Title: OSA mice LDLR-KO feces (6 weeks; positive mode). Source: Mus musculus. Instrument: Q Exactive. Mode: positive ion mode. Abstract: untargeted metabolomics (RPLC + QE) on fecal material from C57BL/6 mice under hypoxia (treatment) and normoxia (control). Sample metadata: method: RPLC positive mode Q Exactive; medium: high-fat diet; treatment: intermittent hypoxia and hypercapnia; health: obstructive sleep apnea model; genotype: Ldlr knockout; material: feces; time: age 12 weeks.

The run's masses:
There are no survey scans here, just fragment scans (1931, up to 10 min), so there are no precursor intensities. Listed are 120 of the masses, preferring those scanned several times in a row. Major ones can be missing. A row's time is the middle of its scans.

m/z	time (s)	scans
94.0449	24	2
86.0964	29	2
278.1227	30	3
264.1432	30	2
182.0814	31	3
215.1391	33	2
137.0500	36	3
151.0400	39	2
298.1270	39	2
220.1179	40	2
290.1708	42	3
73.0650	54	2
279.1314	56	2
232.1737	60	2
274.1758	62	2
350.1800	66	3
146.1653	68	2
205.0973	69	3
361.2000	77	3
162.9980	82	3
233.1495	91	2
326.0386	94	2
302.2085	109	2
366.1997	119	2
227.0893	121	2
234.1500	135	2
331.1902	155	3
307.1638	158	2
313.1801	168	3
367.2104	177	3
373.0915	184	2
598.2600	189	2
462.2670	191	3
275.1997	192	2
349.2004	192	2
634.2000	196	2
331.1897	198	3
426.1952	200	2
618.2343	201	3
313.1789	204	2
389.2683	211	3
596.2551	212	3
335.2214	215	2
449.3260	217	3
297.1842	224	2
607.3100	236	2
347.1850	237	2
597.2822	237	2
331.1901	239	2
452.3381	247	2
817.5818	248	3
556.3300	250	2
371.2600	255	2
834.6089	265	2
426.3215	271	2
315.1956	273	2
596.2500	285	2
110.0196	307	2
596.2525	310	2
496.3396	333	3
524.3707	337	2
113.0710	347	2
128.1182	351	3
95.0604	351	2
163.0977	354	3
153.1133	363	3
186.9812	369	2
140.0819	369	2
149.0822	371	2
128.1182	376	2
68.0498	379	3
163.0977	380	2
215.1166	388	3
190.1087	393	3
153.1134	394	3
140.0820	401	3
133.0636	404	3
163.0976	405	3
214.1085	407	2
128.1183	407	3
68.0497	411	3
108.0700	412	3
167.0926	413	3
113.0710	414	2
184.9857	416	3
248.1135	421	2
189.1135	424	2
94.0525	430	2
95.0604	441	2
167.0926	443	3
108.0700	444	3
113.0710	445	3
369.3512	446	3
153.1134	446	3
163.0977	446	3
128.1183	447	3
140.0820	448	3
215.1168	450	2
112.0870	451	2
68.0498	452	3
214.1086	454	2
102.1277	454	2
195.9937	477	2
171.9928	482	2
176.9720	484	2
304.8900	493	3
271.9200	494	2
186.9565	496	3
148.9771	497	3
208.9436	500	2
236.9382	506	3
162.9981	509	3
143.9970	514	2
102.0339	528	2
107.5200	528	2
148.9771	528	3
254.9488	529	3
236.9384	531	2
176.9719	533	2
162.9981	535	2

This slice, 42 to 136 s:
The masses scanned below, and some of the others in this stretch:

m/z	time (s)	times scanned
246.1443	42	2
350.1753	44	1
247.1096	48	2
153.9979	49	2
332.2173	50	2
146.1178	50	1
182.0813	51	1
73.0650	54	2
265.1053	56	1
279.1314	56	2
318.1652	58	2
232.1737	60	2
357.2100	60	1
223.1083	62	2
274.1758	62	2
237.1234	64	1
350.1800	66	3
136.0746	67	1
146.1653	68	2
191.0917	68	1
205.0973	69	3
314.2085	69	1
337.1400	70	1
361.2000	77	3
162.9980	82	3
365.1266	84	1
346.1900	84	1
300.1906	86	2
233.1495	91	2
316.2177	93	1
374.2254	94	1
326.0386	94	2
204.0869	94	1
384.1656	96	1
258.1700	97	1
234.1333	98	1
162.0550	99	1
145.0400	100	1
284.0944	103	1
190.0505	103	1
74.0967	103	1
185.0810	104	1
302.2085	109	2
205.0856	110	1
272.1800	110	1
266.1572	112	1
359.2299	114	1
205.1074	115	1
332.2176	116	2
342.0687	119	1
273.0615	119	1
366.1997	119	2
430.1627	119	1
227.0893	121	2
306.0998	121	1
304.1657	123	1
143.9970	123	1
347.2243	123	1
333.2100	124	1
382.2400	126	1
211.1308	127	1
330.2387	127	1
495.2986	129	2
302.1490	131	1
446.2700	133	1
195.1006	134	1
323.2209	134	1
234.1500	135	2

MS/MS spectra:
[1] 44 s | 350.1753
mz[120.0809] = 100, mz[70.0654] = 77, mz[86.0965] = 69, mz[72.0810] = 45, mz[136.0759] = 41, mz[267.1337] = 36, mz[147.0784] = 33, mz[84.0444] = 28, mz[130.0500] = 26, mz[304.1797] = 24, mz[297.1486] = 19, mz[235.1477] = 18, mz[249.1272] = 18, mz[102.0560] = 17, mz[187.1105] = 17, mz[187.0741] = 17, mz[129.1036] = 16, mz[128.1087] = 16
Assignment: By mass alone: 120.0809 C8H10N+, 86.0965 C5H12N+, 84.0444 C4H6NO+, 72.0810 C4H10N+, 70.0654 C4H8N+.

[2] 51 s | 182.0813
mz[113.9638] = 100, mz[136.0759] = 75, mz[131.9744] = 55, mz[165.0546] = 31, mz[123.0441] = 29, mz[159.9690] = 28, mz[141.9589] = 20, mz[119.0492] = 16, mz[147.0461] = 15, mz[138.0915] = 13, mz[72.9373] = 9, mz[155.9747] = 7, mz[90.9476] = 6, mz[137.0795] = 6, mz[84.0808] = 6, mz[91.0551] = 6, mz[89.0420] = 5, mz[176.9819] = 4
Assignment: Precursor loses NH3 to 165.0546, CO2 to 138.0915, CH2O2 to 136.0759. Composition C9H12NO3+; not identified further. Some main peaks are unassigned, so the spectrum may be mixed.

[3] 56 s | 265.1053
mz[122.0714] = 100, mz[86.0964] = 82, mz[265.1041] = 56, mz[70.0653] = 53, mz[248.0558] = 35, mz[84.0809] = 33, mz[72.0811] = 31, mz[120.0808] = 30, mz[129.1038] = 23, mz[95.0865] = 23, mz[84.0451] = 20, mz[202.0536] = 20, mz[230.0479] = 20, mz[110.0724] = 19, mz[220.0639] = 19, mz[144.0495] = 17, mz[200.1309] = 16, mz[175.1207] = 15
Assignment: By mass alone: 120.0808 C8H10N+, 86.0964 C5H12N+, 84.0809 C5H10N+, 72.0811 C4H10N+, 70.0653 C4H8N+.

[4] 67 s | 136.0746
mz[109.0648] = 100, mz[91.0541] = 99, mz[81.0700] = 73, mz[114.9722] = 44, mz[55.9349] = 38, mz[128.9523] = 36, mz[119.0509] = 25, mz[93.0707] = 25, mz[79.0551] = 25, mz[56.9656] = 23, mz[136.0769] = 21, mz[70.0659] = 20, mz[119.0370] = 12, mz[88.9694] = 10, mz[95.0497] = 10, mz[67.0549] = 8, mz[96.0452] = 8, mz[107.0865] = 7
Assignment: Precursor loses HCN to 109.0648, CH3NO to 91.0541. Ion formula probably C8H10NO+. This ion alone may not settle the call. (p = 0.66)

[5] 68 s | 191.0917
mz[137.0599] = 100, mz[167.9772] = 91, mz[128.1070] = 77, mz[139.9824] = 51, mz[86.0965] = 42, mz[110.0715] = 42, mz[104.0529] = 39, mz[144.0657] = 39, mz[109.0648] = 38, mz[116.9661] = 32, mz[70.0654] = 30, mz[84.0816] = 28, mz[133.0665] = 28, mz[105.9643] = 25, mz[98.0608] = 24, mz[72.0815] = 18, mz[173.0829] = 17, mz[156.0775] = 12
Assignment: Precursor loses 3 H2O to 137.0599. By mass alone: 144.0657 C6H10NO3+, 98.0608 C5H8NO+, 86.0965 C5H12N+, 84.0816 C5H10N+, 70.0654 C4H8N+.

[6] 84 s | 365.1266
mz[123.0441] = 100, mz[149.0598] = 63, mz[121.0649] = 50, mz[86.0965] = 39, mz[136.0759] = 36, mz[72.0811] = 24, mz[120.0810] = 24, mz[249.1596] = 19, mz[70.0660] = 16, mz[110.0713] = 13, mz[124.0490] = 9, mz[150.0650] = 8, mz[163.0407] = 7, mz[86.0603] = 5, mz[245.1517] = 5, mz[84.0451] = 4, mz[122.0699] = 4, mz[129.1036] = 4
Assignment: By mass alone: 120.0810 C8H10N+, 86.0965 C5H12N+, 86.0603 C4H8NO+, 72.0811 C4H10N+, 70.0660 C4H8N+. Formula candidates: C16H21N4O4S+, score 0.27.

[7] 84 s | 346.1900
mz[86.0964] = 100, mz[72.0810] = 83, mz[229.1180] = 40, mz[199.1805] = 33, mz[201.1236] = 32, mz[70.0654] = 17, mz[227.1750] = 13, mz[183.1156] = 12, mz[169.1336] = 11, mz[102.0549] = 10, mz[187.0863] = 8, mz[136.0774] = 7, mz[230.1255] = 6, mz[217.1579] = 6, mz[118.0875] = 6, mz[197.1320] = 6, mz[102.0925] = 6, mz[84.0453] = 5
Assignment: By mass alone: 118.0875 C5H12NO2+, 102.0549 C4H8NO2+, 86.0964 C5H12N+, 72.0810 C4H10N+, 70.0654 C4H8N+.

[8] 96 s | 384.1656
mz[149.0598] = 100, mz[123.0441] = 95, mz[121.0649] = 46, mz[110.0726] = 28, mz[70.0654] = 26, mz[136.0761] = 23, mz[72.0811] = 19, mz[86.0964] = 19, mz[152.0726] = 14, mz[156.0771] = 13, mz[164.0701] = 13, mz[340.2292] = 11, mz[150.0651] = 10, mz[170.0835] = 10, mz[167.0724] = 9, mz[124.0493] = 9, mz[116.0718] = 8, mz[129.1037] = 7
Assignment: By mass alone: 116.0718 C5H10NO2+, 86.0964 C5H12N+, 72.0811 C4H10N+, 70.0654 C4H8N+.

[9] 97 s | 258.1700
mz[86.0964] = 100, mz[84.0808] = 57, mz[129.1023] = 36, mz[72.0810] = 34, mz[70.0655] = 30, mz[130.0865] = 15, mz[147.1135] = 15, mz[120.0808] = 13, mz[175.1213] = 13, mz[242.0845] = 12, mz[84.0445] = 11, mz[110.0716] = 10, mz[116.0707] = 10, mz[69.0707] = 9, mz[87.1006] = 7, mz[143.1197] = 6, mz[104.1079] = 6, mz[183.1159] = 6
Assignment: Ion formula probably C13H24NO4+. This spectrum alone may not be enough to confirm it. (p = 0.70)

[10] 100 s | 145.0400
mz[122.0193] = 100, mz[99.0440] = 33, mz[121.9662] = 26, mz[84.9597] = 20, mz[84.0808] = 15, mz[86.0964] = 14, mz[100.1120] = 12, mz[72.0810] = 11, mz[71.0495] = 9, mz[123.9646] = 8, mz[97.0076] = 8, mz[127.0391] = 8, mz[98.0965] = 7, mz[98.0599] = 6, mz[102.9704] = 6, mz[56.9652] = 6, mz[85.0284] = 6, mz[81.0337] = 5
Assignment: No confident match or formula.

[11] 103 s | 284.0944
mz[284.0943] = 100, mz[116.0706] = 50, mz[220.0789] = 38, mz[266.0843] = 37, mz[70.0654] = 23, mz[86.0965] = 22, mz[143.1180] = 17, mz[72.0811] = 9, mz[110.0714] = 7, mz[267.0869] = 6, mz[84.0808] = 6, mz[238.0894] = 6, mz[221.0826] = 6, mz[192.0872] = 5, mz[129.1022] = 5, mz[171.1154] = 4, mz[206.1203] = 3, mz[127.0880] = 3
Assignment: Precursor loses H2O to 266.0843, CH2O2 to 238.0894, CH2O2 + H2O to 220.0789. Assigned product ions: 220.0789 C12H14NOS+, 116.0706 C5H10NO2+. [M+H]+ of C13H17NO4S; best candidate, uncertain: O=C(O)C(CCS)NC(Cc1ccccc1)C(=O)O. (p = 0.67).
Structure candidates for C13H17NO4S [M+H]+, most likely first:
- 67% O=C(O)C(CCS)NC(Cc1ccccc1)C(=O)O
- 33% something else

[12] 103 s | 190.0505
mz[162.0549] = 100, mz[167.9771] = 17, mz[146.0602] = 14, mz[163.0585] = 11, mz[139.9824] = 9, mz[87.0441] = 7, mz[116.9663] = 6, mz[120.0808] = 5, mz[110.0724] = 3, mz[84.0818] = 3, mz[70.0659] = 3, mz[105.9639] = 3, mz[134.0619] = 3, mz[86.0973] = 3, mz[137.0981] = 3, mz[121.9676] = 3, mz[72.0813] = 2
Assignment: Precursor loses CO to 162.0549, CO2 to 146.0602. Likely formula C10H7NO3 ([M+H]+, ion C10H8NO3+). A better scan would help confirm this. (p = 0.83).
Structure candidates for C10H7NO3 [M+H]+, most likely first:
- 11% Kynurenic acid, O=C(O)c1cc(=O)c2ccccc2[nH]1
- 4% 8-hydroxyisoquinoline-3-carboxylic acid, O=C(O)c1cc2cccc(O)c2cn1
- 85% something else

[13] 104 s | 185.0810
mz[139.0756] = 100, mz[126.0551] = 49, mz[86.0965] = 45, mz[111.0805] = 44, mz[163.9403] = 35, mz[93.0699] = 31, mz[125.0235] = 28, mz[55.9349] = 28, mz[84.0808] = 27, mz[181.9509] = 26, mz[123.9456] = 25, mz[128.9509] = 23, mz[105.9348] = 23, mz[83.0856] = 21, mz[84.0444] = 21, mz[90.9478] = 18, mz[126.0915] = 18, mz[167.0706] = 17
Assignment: Precursor loses H2O to 167.0706, CH2O2 to 139.0756, C2H2O3 to 111.0805. By mass alone: 93.0699 C7H9+, 83.0856 C6H11+.

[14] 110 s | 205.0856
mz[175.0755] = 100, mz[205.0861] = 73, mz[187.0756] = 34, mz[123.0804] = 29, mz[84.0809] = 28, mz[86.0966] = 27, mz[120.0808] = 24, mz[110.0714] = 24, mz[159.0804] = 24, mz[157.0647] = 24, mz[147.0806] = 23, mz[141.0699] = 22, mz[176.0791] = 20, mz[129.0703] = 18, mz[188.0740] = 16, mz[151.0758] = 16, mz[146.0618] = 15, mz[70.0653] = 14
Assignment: Precursor loses H2O to 187.0756, CH2O to 175.0755, CH2O2 to 159.0804, CH2O2 + H2O to 141.0699. By mass alone: 141.0699 C11H9+, 129.0703 C10H9+, 86.0966 C5H12N+, 84.0809 C5H10N+, 70.0653 C4H8N+.

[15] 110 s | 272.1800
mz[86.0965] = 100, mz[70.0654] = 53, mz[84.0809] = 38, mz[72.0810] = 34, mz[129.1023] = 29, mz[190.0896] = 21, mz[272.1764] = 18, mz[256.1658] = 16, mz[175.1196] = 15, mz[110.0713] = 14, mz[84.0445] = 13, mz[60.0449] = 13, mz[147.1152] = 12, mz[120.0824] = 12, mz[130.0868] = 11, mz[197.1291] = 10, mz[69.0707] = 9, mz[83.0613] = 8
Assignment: By mass alone: 86.0965 C5H12N+, 84.0809 C5H10N+, 84.0445 C4H6NO+, 72.0810 C4H10N+, 70.0654 C4H8N+.

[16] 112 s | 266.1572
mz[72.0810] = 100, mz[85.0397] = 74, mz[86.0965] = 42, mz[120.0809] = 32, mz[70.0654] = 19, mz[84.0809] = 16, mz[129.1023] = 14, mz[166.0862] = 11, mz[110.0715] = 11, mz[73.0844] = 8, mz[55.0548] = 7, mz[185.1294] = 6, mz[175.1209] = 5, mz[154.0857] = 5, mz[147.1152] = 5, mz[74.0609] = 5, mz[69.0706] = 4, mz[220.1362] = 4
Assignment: By mass alone: 120.0809 C8H10N+, 86.0965 C5H12N+, 85.0397 C3H5N2O+, 72.0810 C4H10N+, 70.0654 C4H8N+.

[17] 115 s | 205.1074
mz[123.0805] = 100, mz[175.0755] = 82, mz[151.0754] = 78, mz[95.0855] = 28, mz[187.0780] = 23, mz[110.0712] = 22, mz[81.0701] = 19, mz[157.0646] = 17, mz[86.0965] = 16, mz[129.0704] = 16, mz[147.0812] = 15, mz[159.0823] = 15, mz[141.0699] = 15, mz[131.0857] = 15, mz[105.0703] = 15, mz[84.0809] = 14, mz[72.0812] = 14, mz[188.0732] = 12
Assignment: Precursor loses 3 H2O to 151.0754. By mass alone: 95.0855 C7H11+, 86.0965 C5H12N+, 84.0809 C5H10N+, 81.0701 C6H9+, 72.0812 C4H10N+.

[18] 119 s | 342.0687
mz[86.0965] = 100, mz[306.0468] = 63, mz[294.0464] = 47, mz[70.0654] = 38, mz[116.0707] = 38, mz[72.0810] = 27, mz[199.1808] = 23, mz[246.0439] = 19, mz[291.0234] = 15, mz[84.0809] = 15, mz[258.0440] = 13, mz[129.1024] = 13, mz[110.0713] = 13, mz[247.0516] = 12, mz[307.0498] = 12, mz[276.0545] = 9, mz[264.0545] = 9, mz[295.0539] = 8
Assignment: Precursor loses 2 H2O to 306.0468. By mass alone: 116.0707 C5H10NO2+, 86.0965 C5H12N+, 84.0809 C5H10N+, 72.0810 C4H10N+, 70.0654 C4H8N+.

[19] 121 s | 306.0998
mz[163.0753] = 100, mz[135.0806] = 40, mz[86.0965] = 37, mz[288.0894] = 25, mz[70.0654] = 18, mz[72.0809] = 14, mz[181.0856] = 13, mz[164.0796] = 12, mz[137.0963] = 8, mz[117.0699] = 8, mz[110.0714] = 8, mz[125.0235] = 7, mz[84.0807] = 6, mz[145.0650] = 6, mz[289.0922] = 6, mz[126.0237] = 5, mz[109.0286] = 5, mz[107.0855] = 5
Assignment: Precursor loses H2O to 288.0894. Fragment formulas: 163.0753 C10H11O2+, 135.0806 C9H11O+, 86.0965 C5H12N+. Likely formula C12H19NO6S ([M+H]+, ion C12H20NO6S+). (p = 0.77)

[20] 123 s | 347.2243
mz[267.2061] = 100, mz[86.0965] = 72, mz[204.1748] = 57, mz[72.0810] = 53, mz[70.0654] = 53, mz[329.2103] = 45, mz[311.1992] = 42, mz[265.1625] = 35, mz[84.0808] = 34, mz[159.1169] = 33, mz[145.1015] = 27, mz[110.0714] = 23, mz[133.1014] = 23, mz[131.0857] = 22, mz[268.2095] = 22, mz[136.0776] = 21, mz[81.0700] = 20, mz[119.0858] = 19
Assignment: By mass alone: 159.1169 C12H15+, 86.0965 C5H12N+, 84.0808 C5H10N+, 72.0810 C4H10N+, 70.0654 C4H8N+.

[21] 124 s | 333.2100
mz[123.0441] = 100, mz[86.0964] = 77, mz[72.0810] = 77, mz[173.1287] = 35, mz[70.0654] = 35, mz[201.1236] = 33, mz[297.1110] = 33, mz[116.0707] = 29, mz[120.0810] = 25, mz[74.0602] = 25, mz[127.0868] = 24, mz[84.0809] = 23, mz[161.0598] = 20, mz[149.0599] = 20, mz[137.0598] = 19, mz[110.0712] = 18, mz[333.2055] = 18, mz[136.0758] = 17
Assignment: By mass alone: 120.0810 C8H10N+, 116.0707 C5H10NO2+, 86.0964 C5H12N+, 72.0810 C4H10N+, 70.0654 C4H8N+.

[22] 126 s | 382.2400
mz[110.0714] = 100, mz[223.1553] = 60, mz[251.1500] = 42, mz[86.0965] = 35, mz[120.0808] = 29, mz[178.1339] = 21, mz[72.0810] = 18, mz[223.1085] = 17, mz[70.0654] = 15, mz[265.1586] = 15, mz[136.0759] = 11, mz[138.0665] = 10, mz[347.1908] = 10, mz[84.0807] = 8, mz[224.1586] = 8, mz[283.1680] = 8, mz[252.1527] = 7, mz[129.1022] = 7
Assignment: By mass alone: 120.0808 C8H10N+, 86.0965 C5H12N+, 84.0807 C5H10N+, 72.0810 C4H10N+, 70.0654 C4H8N+.

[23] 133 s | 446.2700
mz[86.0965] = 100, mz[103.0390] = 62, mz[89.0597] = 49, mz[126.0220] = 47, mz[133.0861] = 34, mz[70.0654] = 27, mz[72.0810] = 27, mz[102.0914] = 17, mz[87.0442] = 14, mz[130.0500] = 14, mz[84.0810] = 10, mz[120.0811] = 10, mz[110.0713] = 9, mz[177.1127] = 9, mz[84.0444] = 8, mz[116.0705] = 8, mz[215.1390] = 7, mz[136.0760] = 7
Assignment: Ion formula probably C20H37N4O7+. The selected precursor is its M+1 isotope peak. (p = 0.62)

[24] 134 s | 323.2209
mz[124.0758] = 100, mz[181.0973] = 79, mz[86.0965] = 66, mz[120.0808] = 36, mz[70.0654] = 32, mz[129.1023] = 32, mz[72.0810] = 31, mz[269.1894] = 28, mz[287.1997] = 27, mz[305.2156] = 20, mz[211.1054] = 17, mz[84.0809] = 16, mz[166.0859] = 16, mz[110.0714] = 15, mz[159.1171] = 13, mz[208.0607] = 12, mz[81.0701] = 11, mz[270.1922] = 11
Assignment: Precursor loses 2 H2O to 287.1997, 3 H2O to 269.1894. By mass alone: 120.0808 C8H10N+, 86.0965 C5H12N+, 84.0809 C5H10N+, 72.0810 C4H10N+, 70.0654 C4H8N+.

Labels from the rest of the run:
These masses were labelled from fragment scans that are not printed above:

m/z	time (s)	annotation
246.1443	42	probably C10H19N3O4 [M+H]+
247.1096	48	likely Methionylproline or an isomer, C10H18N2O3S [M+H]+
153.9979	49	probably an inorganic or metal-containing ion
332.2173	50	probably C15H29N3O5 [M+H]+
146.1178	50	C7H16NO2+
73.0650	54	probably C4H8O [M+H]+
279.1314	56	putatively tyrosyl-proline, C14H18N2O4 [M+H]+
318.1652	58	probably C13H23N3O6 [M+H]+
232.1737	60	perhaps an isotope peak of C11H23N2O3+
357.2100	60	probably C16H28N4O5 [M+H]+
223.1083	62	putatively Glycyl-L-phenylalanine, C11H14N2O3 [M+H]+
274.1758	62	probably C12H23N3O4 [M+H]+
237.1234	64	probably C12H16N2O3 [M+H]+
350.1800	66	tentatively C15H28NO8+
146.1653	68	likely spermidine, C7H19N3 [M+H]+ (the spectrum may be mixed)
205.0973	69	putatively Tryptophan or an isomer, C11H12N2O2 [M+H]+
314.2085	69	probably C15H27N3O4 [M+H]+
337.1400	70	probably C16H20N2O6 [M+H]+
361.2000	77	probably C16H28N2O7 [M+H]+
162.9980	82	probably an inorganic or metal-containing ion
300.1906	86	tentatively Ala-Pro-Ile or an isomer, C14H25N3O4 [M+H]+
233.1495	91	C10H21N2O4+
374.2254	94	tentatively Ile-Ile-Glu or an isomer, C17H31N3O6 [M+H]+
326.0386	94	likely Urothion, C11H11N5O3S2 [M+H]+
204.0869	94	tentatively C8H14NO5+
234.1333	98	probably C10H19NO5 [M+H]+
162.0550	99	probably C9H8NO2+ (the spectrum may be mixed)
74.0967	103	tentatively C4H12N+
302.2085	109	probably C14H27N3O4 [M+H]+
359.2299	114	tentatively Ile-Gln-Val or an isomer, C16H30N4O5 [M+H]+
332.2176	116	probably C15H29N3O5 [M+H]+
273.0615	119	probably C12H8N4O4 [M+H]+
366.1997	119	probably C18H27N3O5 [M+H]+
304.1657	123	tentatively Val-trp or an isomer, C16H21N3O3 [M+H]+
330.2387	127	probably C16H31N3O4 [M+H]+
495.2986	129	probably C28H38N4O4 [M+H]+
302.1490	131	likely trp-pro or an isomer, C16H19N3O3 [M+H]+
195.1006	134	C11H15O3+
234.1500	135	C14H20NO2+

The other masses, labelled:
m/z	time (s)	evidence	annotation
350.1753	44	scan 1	unassigned
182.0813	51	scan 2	probably C9H12NO3+ (the spectrum may be mixed)
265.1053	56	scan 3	unassigned
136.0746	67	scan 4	tentatively C8H10NO+
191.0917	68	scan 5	unassigned
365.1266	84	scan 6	unassigned
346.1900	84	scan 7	unassigned
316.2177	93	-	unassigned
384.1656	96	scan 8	unassigned
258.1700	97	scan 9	tentatively C13H24NO4+
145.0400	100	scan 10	unassigned
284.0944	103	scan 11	tentatively O=C(O)C(CCS)NC(Cc1ccccc1)C(=O)O, C13H17NO4S [M+H]+
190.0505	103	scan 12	probably C10H7NO3 [M+H]+
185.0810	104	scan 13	unassigned
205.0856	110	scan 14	unassigned
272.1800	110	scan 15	unassigned
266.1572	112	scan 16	unassigned
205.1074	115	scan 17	unassigned
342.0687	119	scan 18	unassigned
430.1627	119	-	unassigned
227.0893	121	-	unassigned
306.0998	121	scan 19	probably C12H19NO6S [M+H]+
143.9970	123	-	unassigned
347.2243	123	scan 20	unassigned
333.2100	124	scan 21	unassigned
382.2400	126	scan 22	unassigned
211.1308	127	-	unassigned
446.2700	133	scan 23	perhaps an isotope peak of C20H37N4O7+
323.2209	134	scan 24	unassigned